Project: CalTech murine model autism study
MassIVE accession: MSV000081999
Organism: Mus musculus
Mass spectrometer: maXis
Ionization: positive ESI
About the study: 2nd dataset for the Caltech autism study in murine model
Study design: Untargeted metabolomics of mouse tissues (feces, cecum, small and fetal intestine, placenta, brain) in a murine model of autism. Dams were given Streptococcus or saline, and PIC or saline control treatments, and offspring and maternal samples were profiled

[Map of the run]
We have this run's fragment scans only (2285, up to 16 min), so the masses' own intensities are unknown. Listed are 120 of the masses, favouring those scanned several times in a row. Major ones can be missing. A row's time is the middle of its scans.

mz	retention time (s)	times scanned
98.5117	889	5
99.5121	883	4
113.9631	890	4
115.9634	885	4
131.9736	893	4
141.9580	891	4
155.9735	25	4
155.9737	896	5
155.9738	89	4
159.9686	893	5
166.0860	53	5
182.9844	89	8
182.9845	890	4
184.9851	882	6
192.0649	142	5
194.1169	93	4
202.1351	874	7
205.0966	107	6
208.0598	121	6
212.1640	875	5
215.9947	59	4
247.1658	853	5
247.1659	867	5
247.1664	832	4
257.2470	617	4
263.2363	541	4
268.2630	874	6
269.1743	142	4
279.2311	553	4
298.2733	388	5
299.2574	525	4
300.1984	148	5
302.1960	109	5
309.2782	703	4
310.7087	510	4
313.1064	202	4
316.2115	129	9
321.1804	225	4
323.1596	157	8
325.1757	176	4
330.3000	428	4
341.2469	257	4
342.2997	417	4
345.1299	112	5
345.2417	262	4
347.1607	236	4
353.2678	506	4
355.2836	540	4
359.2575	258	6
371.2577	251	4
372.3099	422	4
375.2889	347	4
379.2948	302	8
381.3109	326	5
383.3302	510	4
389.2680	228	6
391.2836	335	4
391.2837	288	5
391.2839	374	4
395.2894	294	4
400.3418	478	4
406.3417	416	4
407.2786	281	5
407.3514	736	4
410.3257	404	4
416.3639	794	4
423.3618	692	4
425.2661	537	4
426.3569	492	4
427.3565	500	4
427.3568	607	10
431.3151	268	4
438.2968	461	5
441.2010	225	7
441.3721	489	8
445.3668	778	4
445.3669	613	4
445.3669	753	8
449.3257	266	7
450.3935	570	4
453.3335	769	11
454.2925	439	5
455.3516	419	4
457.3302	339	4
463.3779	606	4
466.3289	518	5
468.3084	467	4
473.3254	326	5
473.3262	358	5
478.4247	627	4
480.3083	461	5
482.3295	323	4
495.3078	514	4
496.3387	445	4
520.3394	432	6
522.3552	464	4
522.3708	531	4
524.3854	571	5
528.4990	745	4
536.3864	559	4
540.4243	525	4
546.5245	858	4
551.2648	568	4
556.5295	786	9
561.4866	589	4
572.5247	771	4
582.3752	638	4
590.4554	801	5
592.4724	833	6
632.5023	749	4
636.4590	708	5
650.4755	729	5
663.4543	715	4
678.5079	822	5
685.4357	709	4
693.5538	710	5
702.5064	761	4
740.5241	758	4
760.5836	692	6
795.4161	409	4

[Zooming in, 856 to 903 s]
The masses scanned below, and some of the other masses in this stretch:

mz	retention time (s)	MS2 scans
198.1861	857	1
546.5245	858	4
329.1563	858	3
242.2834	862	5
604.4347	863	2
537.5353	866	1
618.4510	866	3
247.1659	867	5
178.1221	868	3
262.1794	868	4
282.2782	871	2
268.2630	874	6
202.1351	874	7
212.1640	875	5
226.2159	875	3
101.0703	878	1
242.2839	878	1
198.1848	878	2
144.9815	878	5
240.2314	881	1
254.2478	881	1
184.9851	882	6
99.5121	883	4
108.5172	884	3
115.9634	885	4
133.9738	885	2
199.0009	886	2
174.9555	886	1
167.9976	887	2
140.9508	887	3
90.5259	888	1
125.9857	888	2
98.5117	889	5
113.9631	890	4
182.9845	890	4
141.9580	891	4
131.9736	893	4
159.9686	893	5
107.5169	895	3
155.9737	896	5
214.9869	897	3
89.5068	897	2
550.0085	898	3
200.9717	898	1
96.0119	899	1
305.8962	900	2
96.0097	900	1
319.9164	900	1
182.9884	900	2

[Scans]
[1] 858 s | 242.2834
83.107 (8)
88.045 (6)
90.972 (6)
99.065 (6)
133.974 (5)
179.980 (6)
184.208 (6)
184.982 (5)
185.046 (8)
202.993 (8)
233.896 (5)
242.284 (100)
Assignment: Ion formula probably C16H36N+.

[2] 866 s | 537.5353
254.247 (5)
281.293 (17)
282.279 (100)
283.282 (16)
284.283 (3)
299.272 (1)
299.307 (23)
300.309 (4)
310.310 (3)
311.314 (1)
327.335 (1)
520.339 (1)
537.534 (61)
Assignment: Composition C34H69N2O2+; not identified further.

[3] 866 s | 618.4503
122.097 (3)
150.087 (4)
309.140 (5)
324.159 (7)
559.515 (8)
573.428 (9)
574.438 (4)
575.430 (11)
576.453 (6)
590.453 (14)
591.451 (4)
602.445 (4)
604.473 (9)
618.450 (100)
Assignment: Ion formula probably C40H60NO4+.

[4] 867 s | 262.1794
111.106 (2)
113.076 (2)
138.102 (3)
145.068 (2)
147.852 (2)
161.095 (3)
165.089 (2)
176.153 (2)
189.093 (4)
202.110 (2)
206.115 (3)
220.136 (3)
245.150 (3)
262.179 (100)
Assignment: Ion formula probably C16H24NO2+.

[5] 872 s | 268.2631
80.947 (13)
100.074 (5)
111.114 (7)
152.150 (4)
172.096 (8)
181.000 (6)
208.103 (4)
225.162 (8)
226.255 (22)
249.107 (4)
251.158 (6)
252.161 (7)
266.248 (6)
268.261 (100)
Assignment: Ion formula probably C17H34NO+. This scan alone may not settle the call.

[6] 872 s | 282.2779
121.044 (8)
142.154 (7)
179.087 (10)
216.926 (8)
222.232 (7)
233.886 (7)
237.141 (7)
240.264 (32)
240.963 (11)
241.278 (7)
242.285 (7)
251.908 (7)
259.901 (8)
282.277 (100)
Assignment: Ion formula probably C18H36NO+. This scan alone may not settle the call.

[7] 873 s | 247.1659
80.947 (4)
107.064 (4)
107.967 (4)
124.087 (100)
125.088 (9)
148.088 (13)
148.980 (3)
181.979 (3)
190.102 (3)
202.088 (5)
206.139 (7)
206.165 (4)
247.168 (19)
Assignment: Ion formula probably C12H19N6+. This scan alone may not settle the call.
Assigned peaks:
  m/z 124.087 C6H10N3+
  m/z 206.139 C10H16N5+ loss of C2H3N
  m/z 247.168 precursor

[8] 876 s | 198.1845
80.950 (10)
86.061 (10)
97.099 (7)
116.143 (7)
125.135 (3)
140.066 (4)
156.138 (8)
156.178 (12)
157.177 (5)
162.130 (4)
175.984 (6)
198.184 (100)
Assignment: Ion formula probably C12H24NO+.

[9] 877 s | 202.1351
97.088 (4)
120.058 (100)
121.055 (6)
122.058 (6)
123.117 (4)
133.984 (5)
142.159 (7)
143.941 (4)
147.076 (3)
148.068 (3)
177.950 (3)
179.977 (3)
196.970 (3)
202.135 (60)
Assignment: Ion formula probably C11H21ClN+. This scan alone may not settle the call.
Assigned peaks:
  m/z 120.058 C5H11ClN+ loss of C6H10
  m/z 123.117 C9H15+ loss of C2H6ClN
  m/z 142.159 C9H20N+ loss of C2HCl
  m/z 202.135 precursor

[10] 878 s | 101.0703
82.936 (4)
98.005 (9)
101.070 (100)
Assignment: Ion formula probably C4H9N2O+.

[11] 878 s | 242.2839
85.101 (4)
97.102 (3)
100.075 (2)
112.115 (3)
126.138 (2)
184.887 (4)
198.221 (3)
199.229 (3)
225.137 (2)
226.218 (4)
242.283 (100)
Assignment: Composition C16H36N+; not identified further.

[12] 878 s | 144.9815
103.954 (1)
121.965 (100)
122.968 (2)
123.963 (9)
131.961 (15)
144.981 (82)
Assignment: Likely inorganic or metal-containing ion.

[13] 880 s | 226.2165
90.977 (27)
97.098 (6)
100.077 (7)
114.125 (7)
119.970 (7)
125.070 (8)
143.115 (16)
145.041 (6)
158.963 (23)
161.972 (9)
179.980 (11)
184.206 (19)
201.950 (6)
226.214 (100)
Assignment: Ion formula probably C14H28NO+. This scan alone may not settle the call.

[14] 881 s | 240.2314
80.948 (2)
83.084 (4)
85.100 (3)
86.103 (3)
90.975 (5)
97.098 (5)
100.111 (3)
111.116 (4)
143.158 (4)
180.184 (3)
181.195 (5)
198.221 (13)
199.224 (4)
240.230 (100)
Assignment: Ion formula probably C15H30NO+.

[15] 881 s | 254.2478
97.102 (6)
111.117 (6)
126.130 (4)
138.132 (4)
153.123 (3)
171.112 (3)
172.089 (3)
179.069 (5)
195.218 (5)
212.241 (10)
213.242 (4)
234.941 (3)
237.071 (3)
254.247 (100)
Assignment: Composition C16H32NO+; not identified further. This scan alone may not settle the call.

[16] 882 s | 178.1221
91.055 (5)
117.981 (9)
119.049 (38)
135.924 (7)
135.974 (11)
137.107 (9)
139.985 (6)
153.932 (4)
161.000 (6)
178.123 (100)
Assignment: Composition C11H16NO+; not identified further.

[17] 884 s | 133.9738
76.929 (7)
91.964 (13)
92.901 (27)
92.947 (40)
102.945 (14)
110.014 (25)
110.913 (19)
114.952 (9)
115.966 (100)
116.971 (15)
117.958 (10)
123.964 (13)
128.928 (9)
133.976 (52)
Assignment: Likely inorganic or metal-containing ion.

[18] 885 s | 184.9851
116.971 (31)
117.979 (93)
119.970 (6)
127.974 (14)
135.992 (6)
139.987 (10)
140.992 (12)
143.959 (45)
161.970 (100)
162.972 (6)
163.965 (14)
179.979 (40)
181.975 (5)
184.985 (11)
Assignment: Likely inorganic or metal-containing ion.

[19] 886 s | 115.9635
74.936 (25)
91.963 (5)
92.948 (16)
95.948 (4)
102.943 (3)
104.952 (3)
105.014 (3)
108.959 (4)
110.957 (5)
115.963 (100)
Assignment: Likely inorganic or metal-containing ion.

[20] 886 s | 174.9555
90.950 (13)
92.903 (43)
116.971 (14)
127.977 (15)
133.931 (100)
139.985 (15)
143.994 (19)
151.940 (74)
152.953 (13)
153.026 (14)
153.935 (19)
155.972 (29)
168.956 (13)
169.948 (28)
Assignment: Likely inorganic or metal-containing ion.

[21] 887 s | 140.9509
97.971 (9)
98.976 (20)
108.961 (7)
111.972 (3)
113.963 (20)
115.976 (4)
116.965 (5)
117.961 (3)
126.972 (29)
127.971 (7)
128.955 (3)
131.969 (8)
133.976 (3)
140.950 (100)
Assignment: Likely inorganic or metal-containing ion.

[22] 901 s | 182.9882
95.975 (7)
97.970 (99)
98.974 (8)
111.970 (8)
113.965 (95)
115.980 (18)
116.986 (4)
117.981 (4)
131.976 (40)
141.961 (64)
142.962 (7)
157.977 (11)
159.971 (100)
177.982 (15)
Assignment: Likely inorganic or metal-containing ion.

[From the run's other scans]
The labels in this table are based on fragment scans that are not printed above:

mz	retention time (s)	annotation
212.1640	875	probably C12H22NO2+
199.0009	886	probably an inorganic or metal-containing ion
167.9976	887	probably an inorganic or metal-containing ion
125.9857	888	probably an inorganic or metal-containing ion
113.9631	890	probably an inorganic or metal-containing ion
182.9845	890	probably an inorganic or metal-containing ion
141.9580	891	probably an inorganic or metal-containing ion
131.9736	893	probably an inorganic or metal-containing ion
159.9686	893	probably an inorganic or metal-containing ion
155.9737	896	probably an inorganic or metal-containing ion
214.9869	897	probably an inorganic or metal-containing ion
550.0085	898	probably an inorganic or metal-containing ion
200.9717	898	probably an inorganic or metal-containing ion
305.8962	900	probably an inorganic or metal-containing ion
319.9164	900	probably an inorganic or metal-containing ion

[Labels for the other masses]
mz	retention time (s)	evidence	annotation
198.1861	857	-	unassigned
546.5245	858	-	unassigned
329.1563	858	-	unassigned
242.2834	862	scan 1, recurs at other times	tentatively C16H36N+ (perhaps background, or a peak's tail)
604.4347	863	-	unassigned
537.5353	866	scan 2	probably C34H69N2O2+
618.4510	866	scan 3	tentatively C40H60NO4+
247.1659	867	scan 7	tentatively C12H19N6+
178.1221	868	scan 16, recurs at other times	probably C11H16NO+ (perhaps background, or a peak's tail)
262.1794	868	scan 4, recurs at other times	tentatively C16H24NO2+ (perhaps background, or a peak's tail)
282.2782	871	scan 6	tentatively C18H36NO+
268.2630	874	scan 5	tentatively C17H34NO+
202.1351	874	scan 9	tentatively C11H21ClN+
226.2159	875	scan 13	tentatively C14H28NO+
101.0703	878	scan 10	tentatively C4H9N2O+
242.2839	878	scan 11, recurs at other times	probably C16H36N+ (perhaps background, or a peak's tail)
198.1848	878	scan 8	tentatively C12H24NO+
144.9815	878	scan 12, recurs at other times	probably an inorganic or metal-containing ion (perhaps background, or a peak's tail)
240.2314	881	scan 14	tentatively C15H30NO+
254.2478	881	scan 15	probably C16H32NO+
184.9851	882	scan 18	probably an inorganic or metal-containing ion
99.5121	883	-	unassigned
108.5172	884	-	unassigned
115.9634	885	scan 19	probably an inorganic or metal-containing ion
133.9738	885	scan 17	probably an inorganic or metal-containing ion
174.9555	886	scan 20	probably an inorganic or metal-containing ion
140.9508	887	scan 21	probably an inorganic or metal-containing ion
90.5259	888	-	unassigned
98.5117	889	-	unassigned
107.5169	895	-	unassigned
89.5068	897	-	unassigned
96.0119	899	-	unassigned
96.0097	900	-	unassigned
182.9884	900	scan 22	probably an inorganic or metal-containing ion